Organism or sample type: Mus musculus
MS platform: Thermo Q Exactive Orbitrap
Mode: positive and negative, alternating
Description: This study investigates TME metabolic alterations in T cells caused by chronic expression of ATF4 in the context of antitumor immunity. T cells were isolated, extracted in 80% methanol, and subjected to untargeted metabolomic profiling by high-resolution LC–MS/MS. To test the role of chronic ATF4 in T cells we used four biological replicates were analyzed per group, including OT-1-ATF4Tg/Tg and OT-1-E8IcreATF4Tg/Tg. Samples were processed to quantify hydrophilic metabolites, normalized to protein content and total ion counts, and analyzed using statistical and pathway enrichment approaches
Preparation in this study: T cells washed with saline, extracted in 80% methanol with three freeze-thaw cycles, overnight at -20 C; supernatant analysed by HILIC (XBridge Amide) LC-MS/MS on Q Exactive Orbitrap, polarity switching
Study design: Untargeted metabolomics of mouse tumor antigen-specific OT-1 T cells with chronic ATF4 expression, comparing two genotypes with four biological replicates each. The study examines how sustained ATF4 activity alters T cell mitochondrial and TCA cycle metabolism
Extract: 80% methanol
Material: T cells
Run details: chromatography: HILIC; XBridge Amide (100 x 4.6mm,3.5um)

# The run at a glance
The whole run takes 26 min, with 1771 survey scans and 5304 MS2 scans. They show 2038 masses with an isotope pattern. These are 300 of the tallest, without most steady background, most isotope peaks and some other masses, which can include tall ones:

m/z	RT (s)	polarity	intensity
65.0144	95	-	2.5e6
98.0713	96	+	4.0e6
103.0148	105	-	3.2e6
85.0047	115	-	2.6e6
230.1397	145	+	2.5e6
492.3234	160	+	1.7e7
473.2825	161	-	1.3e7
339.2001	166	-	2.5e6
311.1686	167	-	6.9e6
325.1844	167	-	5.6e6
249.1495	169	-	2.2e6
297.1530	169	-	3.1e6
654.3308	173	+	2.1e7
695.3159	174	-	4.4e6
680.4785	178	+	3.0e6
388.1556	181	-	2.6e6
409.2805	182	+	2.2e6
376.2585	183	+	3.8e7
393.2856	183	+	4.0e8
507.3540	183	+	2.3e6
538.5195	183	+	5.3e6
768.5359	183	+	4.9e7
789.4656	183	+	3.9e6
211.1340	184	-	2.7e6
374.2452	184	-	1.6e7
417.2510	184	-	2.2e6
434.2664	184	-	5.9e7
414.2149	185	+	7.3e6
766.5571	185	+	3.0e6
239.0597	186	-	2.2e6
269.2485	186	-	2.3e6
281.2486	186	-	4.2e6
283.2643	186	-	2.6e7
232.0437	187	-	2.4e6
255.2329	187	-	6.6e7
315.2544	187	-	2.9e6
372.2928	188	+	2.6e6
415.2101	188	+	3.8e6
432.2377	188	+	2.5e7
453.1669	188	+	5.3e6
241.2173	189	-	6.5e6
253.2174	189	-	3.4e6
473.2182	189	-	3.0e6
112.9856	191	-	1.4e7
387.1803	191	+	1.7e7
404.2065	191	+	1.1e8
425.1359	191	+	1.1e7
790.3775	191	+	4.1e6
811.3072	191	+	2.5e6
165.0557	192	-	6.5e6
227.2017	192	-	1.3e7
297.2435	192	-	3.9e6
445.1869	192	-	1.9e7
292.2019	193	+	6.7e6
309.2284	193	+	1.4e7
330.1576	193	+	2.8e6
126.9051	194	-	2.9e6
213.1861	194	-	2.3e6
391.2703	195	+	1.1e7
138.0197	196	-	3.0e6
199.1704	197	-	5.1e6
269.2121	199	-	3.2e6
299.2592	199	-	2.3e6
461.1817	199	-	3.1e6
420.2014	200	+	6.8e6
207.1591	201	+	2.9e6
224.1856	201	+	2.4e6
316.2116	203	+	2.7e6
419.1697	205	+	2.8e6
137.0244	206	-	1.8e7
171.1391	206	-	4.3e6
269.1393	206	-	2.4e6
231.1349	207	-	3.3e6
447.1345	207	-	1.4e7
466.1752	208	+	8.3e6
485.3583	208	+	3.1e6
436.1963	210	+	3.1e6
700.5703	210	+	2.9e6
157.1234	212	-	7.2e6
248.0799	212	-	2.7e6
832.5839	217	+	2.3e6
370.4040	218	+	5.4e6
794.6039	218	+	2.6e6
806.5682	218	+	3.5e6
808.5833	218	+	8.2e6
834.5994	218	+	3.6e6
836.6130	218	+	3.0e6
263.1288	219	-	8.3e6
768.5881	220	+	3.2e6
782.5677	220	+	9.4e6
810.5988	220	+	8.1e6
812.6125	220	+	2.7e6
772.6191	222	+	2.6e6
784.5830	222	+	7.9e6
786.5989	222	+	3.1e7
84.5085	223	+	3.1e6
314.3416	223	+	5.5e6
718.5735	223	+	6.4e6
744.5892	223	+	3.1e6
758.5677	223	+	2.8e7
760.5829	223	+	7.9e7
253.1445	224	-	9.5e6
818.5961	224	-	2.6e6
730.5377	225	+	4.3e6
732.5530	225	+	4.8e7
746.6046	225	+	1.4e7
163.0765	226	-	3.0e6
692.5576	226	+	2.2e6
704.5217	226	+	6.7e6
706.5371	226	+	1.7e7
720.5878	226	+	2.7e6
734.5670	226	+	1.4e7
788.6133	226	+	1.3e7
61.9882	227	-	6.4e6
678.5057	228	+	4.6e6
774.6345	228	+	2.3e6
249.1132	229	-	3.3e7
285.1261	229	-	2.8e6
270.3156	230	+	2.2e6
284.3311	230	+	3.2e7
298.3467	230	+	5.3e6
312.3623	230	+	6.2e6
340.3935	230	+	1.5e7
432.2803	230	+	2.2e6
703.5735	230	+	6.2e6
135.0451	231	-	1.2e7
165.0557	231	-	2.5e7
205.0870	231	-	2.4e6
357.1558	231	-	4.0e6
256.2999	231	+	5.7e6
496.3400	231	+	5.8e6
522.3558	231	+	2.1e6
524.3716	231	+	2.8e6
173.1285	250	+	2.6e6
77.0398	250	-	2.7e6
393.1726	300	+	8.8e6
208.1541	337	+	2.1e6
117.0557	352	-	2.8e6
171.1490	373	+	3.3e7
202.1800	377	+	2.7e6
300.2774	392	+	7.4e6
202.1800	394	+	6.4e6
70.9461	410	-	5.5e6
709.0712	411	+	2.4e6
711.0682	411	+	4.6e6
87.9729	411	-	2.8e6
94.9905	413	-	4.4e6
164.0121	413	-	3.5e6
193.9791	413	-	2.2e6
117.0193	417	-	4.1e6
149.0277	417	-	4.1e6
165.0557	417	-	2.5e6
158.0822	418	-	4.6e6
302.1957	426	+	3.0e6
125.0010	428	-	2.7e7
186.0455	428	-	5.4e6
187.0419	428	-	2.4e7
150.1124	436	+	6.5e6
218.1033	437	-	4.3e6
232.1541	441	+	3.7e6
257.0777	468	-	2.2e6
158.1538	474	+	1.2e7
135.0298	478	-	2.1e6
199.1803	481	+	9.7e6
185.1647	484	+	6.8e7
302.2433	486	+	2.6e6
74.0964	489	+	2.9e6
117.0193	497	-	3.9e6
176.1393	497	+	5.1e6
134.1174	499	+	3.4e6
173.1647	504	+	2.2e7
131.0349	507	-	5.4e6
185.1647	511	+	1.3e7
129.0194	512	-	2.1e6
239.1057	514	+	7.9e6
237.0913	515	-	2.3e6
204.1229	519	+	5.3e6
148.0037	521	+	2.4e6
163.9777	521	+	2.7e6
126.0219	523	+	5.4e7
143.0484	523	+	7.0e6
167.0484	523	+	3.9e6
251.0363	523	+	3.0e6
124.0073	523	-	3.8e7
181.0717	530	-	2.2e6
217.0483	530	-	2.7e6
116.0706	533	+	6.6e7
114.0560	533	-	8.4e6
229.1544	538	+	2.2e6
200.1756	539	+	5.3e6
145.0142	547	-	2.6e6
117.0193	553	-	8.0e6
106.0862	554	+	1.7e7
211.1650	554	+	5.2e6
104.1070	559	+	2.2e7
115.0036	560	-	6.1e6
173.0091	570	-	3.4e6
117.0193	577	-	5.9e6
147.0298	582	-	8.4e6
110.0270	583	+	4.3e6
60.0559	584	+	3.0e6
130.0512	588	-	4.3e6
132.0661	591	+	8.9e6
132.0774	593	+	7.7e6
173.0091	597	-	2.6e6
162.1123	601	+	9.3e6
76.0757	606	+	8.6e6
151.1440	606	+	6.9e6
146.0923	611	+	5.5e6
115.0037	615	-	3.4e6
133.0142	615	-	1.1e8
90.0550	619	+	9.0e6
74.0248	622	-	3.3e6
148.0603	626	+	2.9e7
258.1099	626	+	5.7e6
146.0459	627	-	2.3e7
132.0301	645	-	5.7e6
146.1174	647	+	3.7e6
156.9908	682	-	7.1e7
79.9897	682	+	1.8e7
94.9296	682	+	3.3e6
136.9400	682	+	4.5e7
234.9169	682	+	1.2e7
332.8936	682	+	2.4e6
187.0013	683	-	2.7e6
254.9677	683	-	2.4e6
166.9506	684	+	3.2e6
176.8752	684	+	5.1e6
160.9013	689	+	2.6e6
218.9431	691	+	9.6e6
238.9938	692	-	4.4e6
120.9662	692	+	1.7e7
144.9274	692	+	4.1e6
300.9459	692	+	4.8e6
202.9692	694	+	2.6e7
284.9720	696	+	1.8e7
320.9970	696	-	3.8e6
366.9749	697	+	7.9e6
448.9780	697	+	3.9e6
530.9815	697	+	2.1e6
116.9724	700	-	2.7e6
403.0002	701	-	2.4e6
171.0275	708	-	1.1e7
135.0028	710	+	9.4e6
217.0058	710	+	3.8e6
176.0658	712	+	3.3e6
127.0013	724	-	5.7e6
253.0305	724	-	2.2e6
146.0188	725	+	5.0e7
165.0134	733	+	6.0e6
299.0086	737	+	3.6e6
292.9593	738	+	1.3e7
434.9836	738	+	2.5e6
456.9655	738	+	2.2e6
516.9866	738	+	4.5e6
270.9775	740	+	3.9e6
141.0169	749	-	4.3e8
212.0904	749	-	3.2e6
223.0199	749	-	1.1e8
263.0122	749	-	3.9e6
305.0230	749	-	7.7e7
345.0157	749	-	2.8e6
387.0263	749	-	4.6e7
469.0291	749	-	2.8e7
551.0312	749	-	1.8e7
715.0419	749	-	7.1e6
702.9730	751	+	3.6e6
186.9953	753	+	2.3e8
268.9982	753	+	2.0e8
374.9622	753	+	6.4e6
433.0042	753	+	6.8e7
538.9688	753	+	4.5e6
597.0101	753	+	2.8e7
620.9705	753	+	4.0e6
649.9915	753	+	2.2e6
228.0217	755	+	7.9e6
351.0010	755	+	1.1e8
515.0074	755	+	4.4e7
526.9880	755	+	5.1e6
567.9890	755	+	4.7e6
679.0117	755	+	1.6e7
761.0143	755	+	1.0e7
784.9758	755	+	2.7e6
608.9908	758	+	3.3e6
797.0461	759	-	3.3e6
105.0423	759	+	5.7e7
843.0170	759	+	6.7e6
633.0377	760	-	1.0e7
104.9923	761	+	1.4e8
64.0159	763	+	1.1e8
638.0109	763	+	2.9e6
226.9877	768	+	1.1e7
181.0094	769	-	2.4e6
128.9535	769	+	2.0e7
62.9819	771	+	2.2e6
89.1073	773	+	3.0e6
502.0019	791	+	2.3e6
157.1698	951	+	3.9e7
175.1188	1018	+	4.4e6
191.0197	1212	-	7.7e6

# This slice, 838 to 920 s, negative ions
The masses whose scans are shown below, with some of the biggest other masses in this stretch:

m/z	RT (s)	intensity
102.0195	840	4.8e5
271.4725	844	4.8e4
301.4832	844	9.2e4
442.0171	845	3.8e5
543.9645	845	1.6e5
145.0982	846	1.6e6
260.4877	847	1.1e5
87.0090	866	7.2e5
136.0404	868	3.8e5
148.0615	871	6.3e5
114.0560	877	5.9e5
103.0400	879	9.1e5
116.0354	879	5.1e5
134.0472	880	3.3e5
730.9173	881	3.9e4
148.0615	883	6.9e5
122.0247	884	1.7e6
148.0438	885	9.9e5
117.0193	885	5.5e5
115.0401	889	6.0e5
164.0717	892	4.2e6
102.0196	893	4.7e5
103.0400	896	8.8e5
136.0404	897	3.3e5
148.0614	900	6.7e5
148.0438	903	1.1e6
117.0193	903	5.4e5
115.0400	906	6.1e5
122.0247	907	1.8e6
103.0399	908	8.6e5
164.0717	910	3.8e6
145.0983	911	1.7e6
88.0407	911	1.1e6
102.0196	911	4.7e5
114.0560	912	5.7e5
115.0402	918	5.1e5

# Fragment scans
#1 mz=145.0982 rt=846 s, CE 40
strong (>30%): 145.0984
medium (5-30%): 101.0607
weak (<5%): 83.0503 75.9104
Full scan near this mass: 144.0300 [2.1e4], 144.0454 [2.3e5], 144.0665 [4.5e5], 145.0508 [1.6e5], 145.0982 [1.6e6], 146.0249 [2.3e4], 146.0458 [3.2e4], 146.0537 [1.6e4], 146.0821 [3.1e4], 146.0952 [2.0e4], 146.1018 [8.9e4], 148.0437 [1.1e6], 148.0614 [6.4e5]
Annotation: Likely formula C6H14N2O2 ([M-H]-, ion C6H13N2O2-). (p = 0.77).
Peak formulas, by exact mass:
  m/z 145.0984 C6H13N2O2- (precursor)
  m/z 101.0607 C5H9O2- loss of CH4N2
  m/z 83.0503 C5H7O- loss of CH6N2O
Structure candidates for C6H14N2O2 [M-H]-, most likely first:
  0.14 2-(hydrazinylmethyl)pentanoic acid, CCCC(CNN)C(=O)O
  0.86 not listed

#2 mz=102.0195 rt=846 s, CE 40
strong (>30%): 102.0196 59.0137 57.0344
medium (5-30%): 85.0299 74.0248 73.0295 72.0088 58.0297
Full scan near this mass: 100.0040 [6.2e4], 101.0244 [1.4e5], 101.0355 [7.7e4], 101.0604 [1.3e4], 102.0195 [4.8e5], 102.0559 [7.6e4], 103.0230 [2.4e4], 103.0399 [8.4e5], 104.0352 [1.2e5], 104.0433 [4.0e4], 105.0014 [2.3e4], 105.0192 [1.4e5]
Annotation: The ion is C3H4NO3-.

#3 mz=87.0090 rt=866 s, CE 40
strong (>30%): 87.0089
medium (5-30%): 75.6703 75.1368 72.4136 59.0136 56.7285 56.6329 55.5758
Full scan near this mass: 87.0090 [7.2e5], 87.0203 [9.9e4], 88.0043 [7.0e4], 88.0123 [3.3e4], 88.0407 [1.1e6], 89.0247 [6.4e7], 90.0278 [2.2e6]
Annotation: Ion formula probably C3H3O3-. This ion alone may not settle the call.

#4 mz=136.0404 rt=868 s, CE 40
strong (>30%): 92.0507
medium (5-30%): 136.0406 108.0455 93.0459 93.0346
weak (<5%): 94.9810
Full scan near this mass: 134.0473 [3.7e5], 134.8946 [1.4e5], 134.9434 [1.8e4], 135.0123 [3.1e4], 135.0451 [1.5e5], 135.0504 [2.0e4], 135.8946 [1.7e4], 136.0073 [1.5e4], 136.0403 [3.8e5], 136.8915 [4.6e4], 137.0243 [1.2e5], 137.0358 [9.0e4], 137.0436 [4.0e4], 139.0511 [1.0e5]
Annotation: Likely formula C7H7NO2 ([M-H]-, ion C7H6NO2-). (p = 0.98).
Peak formulas, by exact mass:
  m/z 136.0406 C7H6NO2- (precursor)
  m/z 108.0455 C6H6NO- loss of CO
  m/z 93.0346 C6H5O- loss of HNCO
  m/z 92.0507 C6H6N- loss of CO2
Structure candidates for C7H7NO2 [M-H]-, most likely first:
  0.05 2-Aminobenzoic acid, Nc1ccccc1C(=O)O
  0.03 N-hydroxy-N-phenylformamide, O=CN(O)c1ccccc1
  0.03 4-aminobenzoic acid, Nc1ccc(C(=O)O)cc1
  0.89 not listed

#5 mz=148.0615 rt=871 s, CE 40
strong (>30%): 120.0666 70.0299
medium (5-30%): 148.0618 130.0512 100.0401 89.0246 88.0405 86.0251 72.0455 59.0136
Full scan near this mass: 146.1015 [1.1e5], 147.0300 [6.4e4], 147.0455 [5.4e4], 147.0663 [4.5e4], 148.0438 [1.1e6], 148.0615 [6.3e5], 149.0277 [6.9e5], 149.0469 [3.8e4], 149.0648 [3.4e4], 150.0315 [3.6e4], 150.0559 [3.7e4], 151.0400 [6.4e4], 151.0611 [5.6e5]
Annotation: The ion is C5H10NO4-. (p = 1.00).
Peak formulas, by exact mass:
  m/z 148.0618 C5H10NO4- (precursor)
  m/z 130.0512 C5H8NO3- loss of H2O
  m/z 120.0666 C4H10NO3- loss of CO
  m/z 100.0401 C4H6NO2- loss of CH4O2
  m/z 89.0246 C3H5O3- loss of C2H5NO
  m/z 88.0405 C3H6NO2- loss of C2H4O2
  m/z 86.0251 C3H4NO2- loss of C2H6O2
  m/z 72.0455 C3H6NO- loss of C2H4O3
  m/z 70.0299 C3H4NO- loss of C2H6O3
  m/z 59.0136 C2H3O2- loss of C3H7NO2

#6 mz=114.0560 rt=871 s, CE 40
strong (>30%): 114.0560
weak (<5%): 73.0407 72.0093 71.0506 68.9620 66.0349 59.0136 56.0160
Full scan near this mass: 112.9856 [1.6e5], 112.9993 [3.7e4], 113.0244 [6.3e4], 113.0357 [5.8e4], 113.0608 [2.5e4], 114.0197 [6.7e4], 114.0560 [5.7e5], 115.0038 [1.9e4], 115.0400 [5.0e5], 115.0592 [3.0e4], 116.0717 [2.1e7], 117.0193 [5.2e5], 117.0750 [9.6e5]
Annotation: Likely formula C5H9NO2 ([M-H]-, ion C5H8NO2-). (p = 0.95).
Peak formulas, by exact mass:
  m/z 114.0560 C5H8NO2- (precursor)
  m/z 72.0093 C2H2NO2- loss of C3H6
  m/z 71.0506 C4H7O- loss of HNCO
  m/z 66.0349 C4H4N- loss of CH4O2
  m/z 59.0136 C2H3O2- loss of C3H5N
Structure candidates for C5H9NO2 [M-H]-, most likely first:
  0.18 Proline, O=C(O)C1CCCN1
  0.09 3-ethylaziridine-2-carboxylic acid, CCC1NC1C(=O)O
  0.03 N-Allylglycine, C=CCNCC(=O)O
  0.70 not listed

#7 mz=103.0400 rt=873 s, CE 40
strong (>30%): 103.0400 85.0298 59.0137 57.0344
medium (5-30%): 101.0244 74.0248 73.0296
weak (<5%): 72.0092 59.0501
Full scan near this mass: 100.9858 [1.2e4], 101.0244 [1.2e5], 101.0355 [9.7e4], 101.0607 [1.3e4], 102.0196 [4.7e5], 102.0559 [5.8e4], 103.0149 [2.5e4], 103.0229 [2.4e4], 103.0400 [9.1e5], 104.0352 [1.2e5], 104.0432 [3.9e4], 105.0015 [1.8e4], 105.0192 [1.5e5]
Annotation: The ion is C4H7O3-. (p = 1.00).
Peak formulas, by exact mass:
  m/z 103.0400 C4H7O3- (precursor)
  m/z 85.0298 C4H5O2- loss of H2O
  m/z 73.0296 C3H5O2- loss of CH2O
  m/z 59.0137 C2H3O2- loss of C2H4O
  m/z 57.0344 C3H5O- loss of CH2O2

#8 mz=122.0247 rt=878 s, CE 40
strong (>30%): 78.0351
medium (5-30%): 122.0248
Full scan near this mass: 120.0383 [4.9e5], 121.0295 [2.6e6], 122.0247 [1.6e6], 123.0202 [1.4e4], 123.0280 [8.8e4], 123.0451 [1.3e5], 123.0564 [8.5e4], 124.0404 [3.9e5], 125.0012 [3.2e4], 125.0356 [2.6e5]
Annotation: Likely formula C6H5NO2 ([M-H]-, ion C6H4NO2-). (p = 0.98).
Peak formulas, by exact mass:
  m/z 122.0248 C6H4NO2- (precursor)
  m/z 78.0351 C5H4N- loss of CO2
Structure candidates for C6H5NO2 [M-H]-, most likely first:
  0.41 nicotinic acid, O=C(O)c1cccnc1
  0.08 Isonicotinic acid, O=C(O)c1ccncc1
  0.51 not listed

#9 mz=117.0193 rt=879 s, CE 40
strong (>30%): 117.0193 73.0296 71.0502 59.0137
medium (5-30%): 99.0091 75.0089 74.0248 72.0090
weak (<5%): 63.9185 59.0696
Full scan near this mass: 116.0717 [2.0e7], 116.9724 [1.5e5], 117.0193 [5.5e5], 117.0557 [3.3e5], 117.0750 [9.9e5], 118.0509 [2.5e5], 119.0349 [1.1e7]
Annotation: The ion is C4H5O4-. (p = 1.00).
Peak formulas, by exact mass:
  m/z 117.0193 C4H5O4- (precursor)
  m/z 99.0091 C4H3O3- loss of H2O
  m/z 75.0089 C2H3O3- loss of C2H2O
  m/z 73.0296 C3H5O2- loss of CO2
  m/z 59.0137 C2H3O2- loss of C2H2O2

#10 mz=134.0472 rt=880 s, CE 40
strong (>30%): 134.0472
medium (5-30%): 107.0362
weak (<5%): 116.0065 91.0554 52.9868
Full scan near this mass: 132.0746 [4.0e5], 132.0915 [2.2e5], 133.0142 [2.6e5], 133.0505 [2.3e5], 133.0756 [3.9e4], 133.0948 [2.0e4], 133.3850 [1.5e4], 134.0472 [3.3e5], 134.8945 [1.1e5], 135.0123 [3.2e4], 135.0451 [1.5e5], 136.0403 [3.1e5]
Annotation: The ion is C5H4N5-. (p = 1.00).
Peak formulas, by exact mass:
  m/z 134.0472 C5H4N5- (precursor)
  m/z 107.0362 C4H3N4- loss of HCN

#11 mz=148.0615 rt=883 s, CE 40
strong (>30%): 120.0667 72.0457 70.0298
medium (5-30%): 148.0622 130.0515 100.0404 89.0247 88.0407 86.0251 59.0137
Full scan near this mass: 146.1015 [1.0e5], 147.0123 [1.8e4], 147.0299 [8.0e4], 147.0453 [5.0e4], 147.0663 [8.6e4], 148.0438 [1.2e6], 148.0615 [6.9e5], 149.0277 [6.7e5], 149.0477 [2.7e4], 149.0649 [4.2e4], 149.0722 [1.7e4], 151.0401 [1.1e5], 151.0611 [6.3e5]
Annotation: The ion is C5H10NO4-. (p = 1.00).
Peak formulas, by exact mass:
  m/z 148.0622 C5H10NO4- (precursor)
  m/z 130.0515 C5H8NO3- loss of H2O
  m/z 120.0667 C4H10NO3- loss of CO
  m/z 100.0404 C4H6NO2- loss of CH4O2
  m/z 89.0247 C3H5O3- loss of C2H5NO
  m/z 88.0407 C3H6NO2- loss of C2H4O2
  m/z 86.0251 C3H4NO2- loss of C2H6O2
  m/z 72.0457 C3H6NO- loss of C2H4O3
  m/z 70.0298 C3H4NO- loss of C2H6O3
  m/z 59.0137 C2H3O2- loss of C3H7NO2

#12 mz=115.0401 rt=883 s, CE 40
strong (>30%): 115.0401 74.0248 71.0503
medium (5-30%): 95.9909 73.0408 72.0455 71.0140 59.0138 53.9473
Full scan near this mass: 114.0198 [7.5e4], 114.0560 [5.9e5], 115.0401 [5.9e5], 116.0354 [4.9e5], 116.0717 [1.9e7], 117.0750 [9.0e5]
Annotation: Likely formula C5H8O3 ([M-H]-, ion C5H7O3-).

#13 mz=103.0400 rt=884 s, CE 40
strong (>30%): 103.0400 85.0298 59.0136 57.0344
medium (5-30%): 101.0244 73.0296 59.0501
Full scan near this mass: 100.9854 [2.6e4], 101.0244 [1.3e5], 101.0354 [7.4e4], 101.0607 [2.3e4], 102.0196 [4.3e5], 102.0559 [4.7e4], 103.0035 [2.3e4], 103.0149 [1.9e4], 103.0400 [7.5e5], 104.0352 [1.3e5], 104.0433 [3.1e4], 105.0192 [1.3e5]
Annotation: The ion is C4H7O3-. (p = 1.00).
Peak formulas, by exact mass:
  m/z 103.0400 C4H7O3- (precursor)
  m/z 85.0298 C4H5O2- loss of H2O
  m/z 73.0296 C3H5O2- loss of CH2O
  m/z 59.0501 C3H7O- loss of CO2
  m/z 59.0136 C2H3O2- loss of C2H4O
  m/z 57.0344 C3H5O- loss of CH2O2

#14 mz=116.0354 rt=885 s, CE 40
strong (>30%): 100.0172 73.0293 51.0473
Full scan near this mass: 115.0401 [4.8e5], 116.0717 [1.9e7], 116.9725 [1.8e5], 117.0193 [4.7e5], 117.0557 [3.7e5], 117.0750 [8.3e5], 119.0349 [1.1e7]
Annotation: Ion formula probably C4H6NO3-. (p = 0.90) The spectrum may be mixed.
Peak formulas, by exact mass:
  m/z 73.0293 C3H5O2- loss of HNCO

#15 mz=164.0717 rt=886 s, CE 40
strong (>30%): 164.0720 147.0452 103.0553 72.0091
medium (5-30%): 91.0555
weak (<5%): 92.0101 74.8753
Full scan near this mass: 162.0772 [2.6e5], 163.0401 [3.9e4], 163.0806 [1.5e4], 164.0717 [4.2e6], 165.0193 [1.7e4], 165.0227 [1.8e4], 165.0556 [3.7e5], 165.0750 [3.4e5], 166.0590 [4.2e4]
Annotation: Likely Phenylalanine, NC(Cc1ccccc1)C(=O)O (C9H11NO2, [M-H]-). (p = 0.74). Class: Carboxylic acids and derivatives.
Peak formulas, by exact mass:
  m/z 164.0720 C9H10NO2- (precursor)
  m/z 147.0452 C9H7O2- loss of NH3
  m/z 103.0553 C8H7- loss of CH3NO2
  m/z 91.0555 C7H7- loss of C2H3NO2
  m/z 72.0091 C2H2NO2- loss of C7H8
Structure candidates for C9H11NO2 [M-H]-, most likely first:
  0.74 Phenylalanine, NC(Cc1ccccc1)C(=O)O
  0.26 not listed

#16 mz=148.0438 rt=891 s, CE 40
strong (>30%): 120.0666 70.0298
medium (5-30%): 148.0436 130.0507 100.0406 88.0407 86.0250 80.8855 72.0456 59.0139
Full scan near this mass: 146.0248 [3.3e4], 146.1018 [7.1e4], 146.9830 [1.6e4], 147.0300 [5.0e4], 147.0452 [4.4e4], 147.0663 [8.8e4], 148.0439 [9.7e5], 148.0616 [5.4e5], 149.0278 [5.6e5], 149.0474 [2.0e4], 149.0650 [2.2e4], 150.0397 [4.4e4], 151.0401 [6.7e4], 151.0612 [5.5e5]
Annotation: The ion is C5H10NO2S-. (p = 0.94).
Peak formulas, by exact mass:
  m/z 148.0436 C5H10NO2S- (precursor)
  m/z 100.0406 C4H6NO2- loss of CH4S
  m/z 88.0407 C3H6NO2- loss of C2H4S
  m/z 86.0250 C3H4NO2- loss of C2H6S
  m/z 72.0456 C3H6NO- loss of C2H4OS
  m/z 70.0298 C3H4NO- loss of C2H6OS
  m/z 59.0139 C2H3O2- loss of C3H7NS

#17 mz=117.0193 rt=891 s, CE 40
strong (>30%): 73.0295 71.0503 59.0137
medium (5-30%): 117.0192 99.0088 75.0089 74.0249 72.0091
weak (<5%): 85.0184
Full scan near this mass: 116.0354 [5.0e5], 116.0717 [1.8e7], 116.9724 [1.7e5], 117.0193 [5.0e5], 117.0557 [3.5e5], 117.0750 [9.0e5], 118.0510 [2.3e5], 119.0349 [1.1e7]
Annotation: The ion is C4H5O4-. (p = 1.00).
Peak formulas, by exact mass:
  m/z 117.0192 C4H5O4- (precursor)
  m/z 99.0088 C4H3O3- loss of H2O
  m/z 75.0089 C2H3O3- loss of C2H2O
  m/z 73.0295 C3H5O2- loss of CO2
  m/z 59.0137 C2H3O2- loss of C2H2O2

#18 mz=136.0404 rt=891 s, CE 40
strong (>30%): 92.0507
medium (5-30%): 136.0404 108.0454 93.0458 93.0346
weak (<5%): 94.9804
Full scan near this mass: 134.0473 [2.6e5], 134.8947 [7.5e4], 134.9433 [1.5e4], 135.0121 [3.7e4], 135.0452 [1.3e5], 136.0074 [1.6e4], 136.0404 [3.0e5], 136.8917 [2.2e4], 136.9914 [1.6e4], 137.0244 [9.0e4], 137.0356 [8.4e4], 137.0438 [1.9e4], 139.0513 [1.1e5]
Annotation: Likely formula C7H7NO2 ([M-H]-, ion C7H6NO2-). (p = 0.98).
Peak formulas, by exact mass:
  m/z 136.0404 C7H6NO2- (precursor)
  m/z 108.0454 C6H6NO- loss of CO
  m/z 93.0346 C6H5O- loss of HNCO
  m/z 92.0507 C6H6N- loss of CO2
Structure candidates for C7H7NO2 [M-H]-, most likely first:
  0.05 2-Aminobenzoic acid, Nc1ccccc1C(=O)O
  0.03 N-hydroxy-N-phenylformamide, O=CN(O)c1ccccc1
  0.03 4-aminobenzoic acid, Nc1ccc(C(=O)O)cc1
  0.89 not listed

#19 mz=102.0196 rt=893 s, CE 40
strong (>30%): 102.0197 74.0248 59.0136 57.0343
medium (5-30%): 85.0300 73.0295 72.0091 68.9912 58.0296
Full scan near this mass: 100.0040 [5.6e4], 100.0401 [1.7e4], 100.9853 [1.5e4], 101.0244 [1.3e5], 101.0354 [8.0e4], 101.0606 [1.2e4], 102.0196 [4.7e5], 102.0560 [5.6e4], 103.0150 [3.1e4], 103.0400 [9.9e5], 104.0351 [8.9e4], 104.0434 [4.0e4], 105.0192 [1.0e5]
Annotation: The ion is C3H4NO3-. (p = 1.00).
Peak formulas, by exact mass:
  m/z 102.0197 C3H4NO3- (precursor)
  m/z 74.0248 C2H4NO2- loss of CO
  m/z 72.0091 C2H2NO2- loss of CH2O
  m/z 59.0136 C2H3O2- loss of HNCO
  m/z 58.0296 C2H4NO- loss of CO2

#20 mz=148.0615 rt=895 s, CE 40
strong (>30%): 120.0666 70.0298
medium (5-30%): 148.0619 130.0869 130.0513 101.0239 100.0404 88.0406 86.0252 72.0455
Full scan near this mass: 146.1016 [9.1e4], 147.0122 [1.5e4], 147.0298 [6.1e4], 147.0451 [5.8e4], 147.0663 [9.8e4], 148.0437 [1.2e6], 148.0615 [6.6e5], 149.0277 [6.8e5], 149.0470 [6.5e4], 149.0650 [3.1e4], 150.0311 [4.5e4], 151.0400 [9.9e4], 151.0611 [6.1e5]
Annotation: The ion is C5H10NO4-. (p = 1.00).
Peak formulas, by exact mass:
  m/z 148.0619 C5H10NO4- (precursor)
  m/z 130.0513 C5H8NO3- loss of H2O
  m/z 120.0666 C4H10NO3- loss of CO
  m/z 101.0239 C4H5O3- loss of CH5NO
  m/z 100.0404 C4H6NO2- loss of CH4O2
  m/z 88.0406 C3H6NO2- loss of C2H4O2
  m/z 86.0252 C3H4NO2- loss of C2H6O2
  m/z 72.0455 C3H6NO- loss of C2H4O3
  m/z 70.0298 C3H4NO- loss of C2H6O3

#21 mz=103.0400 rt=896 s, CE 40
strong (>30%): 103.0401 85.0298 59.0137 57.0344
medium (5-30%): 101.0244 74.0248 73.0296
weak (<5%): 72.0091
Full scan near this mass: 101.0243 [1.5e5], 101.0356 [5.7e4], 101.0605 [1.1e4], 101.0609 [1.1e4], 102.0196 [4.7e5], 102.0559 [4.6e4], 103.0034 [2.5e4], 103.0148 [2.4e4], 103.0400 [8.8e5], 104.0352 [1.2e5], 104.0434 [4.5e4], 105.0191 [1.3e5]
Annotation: The ion is C4H7O3-. (p = 1.00).
Peak formulas, by exact mass:
  m/z 103.0401 C4H7O3- (precursor)
  m/z 85.0298 C4H5O2- loss of H2O
  m/z 73.0296 C3H5O2- loss of CH2O
  m/z 59.0137 C2H3O2- loss of C2H4O
  m/z 57.0344 C3H5O- loss of CH2O2

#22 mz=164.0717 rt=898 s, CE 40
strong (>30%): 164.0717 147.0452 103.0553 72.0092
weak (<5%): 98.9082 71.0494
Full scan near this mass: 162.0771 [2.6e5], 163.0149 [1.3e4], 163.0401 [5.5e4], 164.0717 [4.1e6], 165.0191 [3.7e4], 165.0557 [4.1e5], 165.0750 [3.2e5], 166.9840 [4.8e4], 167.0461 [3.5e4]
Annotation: Likely Phenylalanine, NC(Cc1ccccc1)C(=O)O (C9H11NO2, [M-H]-). (p = 0.73). Class: Carboxylic acids and derivatives.
Peak formulas, by exact mass:
  m/z 164.0717 C9H10NO2- (precursor)
  m/z 147.0452 C9H7O2- loss of NH3
  m/z 103.0553 C8H7- loss of CH3NO2
  m/z 72.0092 C2H2NO2- loss of C7H8
Structure candidates for C9H11NO2 [M-H]-, most likely first:
  0.73 Phenylalanine, NC(Cc1ccccc1)C(=O)O
  0.27 not listed

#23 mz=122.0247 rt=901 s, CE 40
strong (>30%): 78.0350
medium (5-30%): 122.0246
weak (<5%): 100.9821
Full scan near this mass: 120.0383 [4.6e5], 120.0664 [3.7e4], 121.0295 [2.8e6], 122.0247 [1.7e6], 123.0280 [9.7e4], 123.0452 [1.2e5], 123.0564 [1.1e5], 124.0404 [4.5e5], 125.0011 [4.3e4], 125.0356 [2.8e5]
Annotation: Likely formula C6H5NO2 ([M-H]-, ion C6H4NO2-). A better scan would help confirm this. (p = 0.92).
Peak formulas, by exact mass:
  m/z 122.0246 C6H4NO2- (precursor)
  m/z 78.0350 C5H4N- loss of CO2

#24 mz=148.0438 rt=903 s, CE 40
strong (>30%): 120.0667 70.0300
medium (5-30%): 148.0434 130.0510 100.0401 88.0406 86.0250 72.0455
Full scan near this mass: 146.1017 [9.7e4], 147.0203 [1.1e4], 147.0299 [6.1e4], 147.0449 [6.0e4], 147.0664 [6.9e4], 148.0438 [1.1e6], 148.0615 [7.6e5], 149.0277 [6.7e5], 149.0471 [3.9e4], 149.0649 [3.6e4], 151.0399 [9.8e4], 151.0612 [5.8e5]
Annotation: The ion is C5H10NO2S-. (p = 0.94). Class: Carboxylic acids and derivatives.
Peak formulas, by exact mass:
  m/z 148.0434 C5H10NO2S- (precursor)
  m/z 100.0401 C4H6NO2- loss of CH4S
  m/z 88.0406 C3H6NO2- loss of C2H4S
  m/z 86.0250 C3H4NO2- loss of C2H6S
  m/z 72.0455 C3H6NO- loss of C2H4OS
  m/z 70.0300 C3H4NO- loss of C2H6OS

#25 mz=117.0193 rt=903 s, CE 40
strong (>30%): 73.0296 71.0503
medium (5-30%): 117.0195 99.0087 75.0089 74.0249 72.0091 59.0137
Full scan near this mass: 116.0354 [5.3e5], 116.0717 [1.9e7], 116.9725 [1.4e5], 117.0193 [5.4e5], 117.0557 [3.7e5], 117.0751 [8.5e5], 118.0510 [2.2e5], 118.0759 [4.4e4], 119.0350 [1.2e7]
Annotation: The ion is C4H5O4-. (p = 1.00).
Peak formulas, by exact mass:
  m/z 117.0195 C4H5O4- (precursor)
  m/z 99.0087 C4H3O3- loss of H2O
  m/z 75.0089 C2H3O3- loss of C2H2O
  m/z 73.0296 C3H5O2- loss of CO2
  m/z 59.0137 C2H3O2- loss of C2H2O2

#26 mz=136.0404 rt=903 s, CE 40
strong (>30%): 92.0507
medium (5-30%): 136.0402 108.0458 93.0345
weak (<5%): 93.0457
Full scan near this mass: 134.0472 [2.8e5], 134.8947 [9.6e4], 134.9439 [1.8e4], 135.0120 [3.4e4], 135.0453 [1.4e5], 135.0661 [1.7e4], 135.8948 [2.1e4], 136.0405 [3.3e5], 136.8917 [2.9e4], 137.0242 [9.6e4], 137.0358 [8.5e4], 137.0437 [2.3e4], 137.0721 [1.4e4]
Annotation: Likely formula C7H7NO2 ([M-H]-, ion C7H6NO2-). (p = 0.98).
Peak formulas, by exact mass:
  m/z 136.0402 C7H6NO2- (precursor)
  m/z 108.0458 C6H6NO- loss of CO
  m/z 93.0345 C6H5O- loss of HNCO
  m/z 92.0507 C6H6N- loss of CO2
Structure candidates for C7H7NO2 [M-H]-, most likely first:
  0.05 2-Aminobenzoic acid, Nc1ccccc1C(=O)O
  0.03 N-hydroxy-N-phenylformamide, O=CN(O)c1ccccc1
  0.03 4-aminobenzoic acid, Nc1ccc(C(=O)O)cc1
  0.89 not listed

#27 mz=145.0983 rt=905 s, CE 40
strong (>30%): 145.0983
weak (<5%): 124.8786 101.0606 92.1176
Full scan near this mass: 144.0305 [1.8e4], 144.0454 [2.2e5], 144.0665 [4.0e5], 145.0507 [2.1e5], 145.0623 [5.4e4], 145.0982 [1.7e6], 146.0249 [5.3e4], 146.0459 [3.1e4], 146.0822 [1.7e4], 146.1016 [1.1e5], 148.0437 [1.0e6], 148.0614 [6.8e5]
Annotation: Likely formula C6H14N2O2 ([M-H]-, ion C6H13N2O2-).

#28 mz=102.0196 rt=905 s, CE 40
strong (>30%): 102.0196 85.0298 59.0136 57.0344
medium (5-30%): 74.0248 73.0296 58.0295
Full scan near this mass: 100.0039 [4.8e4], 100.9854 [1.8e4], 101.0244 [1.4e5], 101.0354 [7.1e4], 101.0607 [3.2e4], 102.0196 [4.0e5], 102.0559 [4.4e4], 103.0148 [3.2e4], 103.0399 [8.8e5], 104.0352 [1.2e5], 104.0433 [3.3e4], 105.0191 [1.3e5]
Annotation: The ion is C3H4NO3-.

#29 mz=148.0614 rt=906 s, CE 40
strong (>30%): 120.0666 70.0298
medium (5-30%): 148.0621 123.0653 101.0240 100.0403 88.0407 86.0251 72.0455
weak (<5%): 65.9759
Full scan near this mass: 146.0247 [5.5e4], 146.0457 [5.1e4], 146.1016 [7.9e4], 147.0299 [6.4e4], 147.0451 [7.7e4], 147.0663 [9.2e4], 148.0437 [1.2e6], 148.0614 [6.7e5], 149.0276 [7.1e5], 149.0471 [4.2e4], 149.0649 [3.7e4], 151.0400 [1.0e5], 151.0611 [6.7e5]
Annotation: The ion is C5H10NO4-. (p = 1.00).
Peak formulas, by exact mass:
  m/z 148.0621 C5H10NO4- (precursor)
  m/z 120.0666 C4H10NO3- loss of CO
  m/z 101.0240 C4H5O3- loss of CH5NO
  m/z 100.0403 C4H6NO2- loss of CH4O2
  m/z 88.0407 C3H6NO2- loss of C2H4O2
  m/z 86.0251 C3H4NO2- loss of C2H6O2
  m/z 72.0455 C3H6NO- loss of C2H4O3
  m/z 70.0298 C3H4NO- loss of C2H6O3

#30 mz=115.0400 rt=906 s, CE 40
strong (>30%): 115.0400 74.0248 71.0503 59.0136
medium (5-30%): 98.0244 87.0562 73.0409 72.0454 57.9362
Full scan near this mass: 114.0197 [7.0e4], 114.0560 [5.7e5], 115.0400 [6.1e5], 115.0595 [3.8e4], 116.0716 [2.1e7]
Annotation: Likely formula C5H8O3 ([M-H]-, ion C5H7O3-).

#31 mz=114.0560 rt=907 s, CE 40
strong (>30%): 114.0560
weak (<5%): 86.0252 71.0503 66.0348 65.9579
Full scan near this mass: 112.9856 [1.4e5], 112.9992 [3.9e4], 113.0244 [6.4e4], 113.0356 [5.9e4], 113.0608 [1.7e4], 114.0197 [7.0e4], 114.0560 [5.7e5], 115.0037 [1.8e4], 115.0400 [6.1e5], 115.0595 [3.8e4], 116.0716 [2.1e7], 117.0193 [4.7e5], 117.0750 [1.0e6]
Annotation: Likely formula C5H9NO2 ([M-H]-, ion C5H8NO2-). (p = 0.89).
Peak formulas, by exact mass:
  m/z 114.0560 C5H8NO2- (precursor)
  m/z 86.0252 C3H4NO2- loss of C2H4
  m/z 71.0503 C4H7O- loss of HNCO
  m/z 66.0348 C4H4N- loss of CH4O2

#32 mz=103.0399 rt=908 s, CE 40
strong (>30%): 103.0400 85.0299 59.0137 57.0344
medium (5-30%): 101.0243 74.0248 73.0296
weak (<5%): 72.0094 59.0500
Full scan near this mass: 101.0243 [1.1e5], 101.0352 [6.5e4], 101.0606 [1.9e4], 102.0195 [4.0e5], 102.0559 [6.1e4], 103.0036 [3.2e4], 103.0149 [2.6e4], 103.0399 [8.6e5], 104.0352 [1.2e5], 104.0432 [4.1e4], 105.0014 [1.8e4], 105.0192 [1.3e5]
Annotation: The ion is C4H7O3-. (p = 1.00).
Peak formulas, by exact mass:
  m/z 103.0400 C4H7O3- (precursor)
  m/z 85.0299 C4H5O2- loss of H2O
  m/z 73.0296 C3H5O2- loss of CH2O
  m/z 59.0500 C3H7O- loss of CO2
  m/z 59.0137 C2H3O2- loss of C2H4O
  m/z 57.0344 C3H5O- loss of CH2O2

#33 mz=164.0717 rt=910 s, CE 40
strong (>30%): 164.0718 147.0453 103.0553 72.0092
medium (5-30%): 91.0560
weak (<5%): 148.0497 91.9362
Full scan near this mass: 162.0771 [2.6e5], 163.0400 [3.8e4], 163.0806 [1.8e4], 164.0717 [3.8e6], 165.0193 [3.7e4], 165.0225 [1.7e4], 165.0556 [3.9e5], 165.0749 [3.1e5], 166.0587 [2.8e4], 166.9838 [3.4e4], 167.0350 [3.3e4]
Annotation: Likely Phenylalanine, NC(Cc1ccccc1)C(=O)O (C9H11NO2, [M-H]-). (p = 0.73). Class: Carboxylic acids and derivatives.
Peak formulas, by exact mass:
  m/z 164.0718 C9H10NO2- (precursor)
  m/z 147.0453 C9H7O2- loss of NH3
  m/z 103.0553 C8H7- loss of CH3NO2
  m/z 91.0560 C7H7- loss of C2H3NO2
  m/z 72.0092 C2H2NO2- loss of C7H8
Structure candidates for C9H11NO2 [M-H]-, most likely first:
  0.73 Phenylalanine, NC(Cc1ccccc1)C(=O)O
  0.27 not listed

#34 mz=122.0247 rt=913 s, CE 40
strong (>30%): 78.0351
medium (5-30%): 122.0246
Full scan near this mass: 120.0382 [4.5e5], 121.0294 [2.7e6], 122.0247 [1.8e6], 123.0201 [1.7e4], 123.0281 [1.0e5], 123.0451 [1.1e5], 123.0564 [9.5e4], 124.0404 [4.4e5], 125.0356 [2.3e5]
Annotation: Likely formula C6H5NO2 ([M-H]-, ion C6H4NO2-). (p = 0.99). Class: Pyridines and derivatives.
Peak formulas, by exact mass:
  m/z 122.0246 C6H4NO2- (precursor)
  m/z 78.0351 C5H4N- loss of CO2
Structure candidates for C6H5NO2 [M-H]-, most likely first:
  0.18 nicotinic acid, O=C(O)c1cccnc1
  0.10 Isonicotinic acid, O=C(O)c1ccncc1
  0.72 not listed

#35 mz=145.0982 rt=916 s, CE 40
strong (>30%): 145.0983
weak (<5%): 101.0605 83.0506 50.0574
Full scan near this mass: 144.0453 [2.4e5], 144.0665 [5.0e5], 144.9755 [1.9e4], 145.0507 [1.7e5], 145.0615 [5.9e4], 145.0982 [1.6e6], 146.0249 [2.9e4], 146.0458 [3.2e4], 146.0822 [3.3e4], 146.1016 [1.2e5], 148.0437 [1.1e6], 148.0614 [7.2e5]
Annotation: Likely formula C6H14N2O2 ([M-H]-, ion C6H13N2O2-). (p = 0.83).
Peak formulas, by exact mass:
  m/z 145.0983 C6H13N2O2- (precursor)
  m/z 101.0605 C5H9O2- loss of CH4N2
  m/z 83.0506 C5H7O- loss of CH6N2O
Structure candidates for C6H14N2O2 [M-H]-, most likely first:
  0.08 2-(hydrazinylmethyl)pentanoic acid, CCCC(CNN)C(=O)O
  0.04 2-(hydrazinylmethyl)-3-methylbutanoic acid, CC(C)C(CNN)C(=O)O
  0.88 not listed

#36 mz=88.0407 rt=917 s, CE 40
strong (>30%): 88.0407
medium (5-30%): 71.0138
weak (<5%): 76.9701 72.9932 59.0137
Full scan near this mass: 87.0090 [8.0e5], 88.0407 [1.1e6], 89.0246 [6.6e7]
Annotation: The ion is C3H6NO2-. (p = 0.95).
Peak formulas, by exact mass:
  m/z 88.0407 C3H6NO2- (precursor)
  m/z 71.0138 C3H3O2- loss of NH3
  m/z 59.0137 C2H3O2- loss of CH3N

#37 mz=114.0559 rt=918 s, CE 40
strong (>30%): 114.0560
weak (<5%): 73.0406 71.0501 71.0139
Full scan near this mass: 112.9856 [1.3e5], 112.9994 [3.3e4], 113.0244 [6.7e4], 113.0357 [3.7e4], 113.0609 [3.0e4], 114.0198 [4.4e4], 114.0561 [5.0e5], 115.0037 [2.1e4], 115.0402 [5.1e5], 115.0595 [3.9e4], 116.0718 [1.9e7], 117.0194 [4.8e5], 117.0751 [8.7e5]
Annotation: Likely formula C5H9NO2 ([M-H]-, ion C5H8NO2-). (p = 0.81).
Peak formulas, by exact mass:
  m/z 114.0560 C5H8NO2- (precursor)
  m/z 71.0501 C4H7O- loss of HNCO
  m/z 71.0139 C3H3O2- loss of C2H5N

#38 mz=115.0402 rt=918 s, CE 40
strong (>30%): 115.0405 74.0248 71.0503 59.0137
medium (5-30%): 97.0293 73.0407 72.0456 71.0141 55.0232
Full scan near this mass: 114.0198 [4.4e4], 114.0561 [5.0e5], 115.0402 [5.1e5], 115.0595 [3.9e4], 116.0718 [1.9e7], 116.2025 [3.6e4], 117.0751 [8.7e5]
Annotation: Likely formula C5H8O3 ([M-H]-, ion C5H7O3-).

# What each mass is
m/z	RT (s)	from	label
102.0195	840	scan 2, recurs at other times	probably C3H4NO3- (perhaps background, or a peak's tail)
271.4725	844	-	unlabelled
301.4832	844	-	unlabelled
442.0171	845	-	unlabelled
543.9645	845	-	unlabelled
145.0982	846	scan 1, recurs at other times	probably C6H14N2O2 [M-H]- (perhaps background, or a peak's tail)
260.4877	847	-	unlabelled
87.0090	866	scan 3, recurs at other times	tentatively C3H3O3- (perhaps background, or a peak's tail)
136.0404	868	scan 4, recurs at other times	probably C7H7NO2 [M-H]- (perhaps background, or a peak's tail)
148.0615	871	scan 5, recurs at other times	C5H10NO4- (perhaps background, or a peak's tail)
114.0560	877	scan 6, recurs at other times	probably C5H9NO2 [M-H]- (perhaps background, or a peak's tail)
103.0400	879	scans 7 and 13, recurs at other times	C4H7O3- (perhaps background, or a peak's tail)
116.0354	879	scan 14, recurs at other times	tentatively C4H6NO3- (the spectrum may be mixed) (perhaps background, or a peak's tail)
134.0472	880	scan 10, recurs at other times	C5H4N5- (perhaps background, or a peak's tail)
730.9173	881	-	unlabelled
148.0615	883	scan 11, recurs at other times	C5H10NO4- (perhaps background, or a peak's tail)
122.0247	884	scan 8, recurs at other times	probably C6H5NO2 [M-H]- (perhaps background, or a peak's tail)
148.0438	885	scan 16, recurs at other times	C5H10NO2S- (perhaps background, or a peak's tail)
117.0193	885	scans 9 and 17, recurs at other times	C4H5O4- (perhaps background, or a peak's tail)
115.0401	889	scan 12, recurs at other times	probably C5H8O3 [M-H]- (perhaps background, or a peak's tail)
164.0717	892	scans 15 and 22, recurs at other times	likely Phenylalanine, C9H11NO2 [M-H]- (perhaps background, or a peak's tail)
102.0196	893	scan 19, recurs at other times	C3H4NO3- (perhaps background, or a peak's tail)
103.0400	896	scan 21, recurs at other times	C4H7O3- (perhaps background, or a peak's tail)
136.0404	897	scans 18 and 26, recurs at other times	probably C7H7NO2 [M-H]- (perhaps background, or a peak's tail)
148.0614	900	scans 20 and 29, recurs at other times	C5H10NO4- (perhaps background, or a peak's tail)
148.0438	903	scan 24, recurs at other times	C5H10NO2S- (perhaps background, or a peak's tail)
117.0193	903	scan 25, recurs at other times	C4H5O4- (perhaps background, or a peak's tail)
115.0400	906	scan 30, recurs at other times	probably C5H8O3 [M-H]- (perhaps background, or a peak's tail)
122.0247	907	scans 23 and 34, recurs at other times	probably C6H5NO2 [M-H]- (perhaps background, or a peak's tail)
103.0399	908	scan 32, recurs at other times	C4H7O3- (perhaps background, or a peak's tail)
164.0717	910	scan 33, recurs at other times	likely Phenylalanine, C9H11NO2 [M-H]- (perhaps background, or a peak's tail)
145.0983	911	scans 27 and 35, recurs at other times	probably C6H14N2O2 [M-H]- (perhaps background, or a peak's tail)
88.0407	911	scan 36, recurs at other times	C3H6NO2- (perhaps background, or a peak's tail)
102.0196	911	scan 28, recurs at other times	probably C3H4NO3- (perhaps background, or a peak's tail)
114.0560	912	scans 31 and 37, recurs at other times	probably C5H9NO2 [M-H]- (perhaps background, or a peak's tail)
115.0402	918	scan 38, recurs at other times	probably C5H8O3 [M-H]- (perhaps background, or a peak's tail)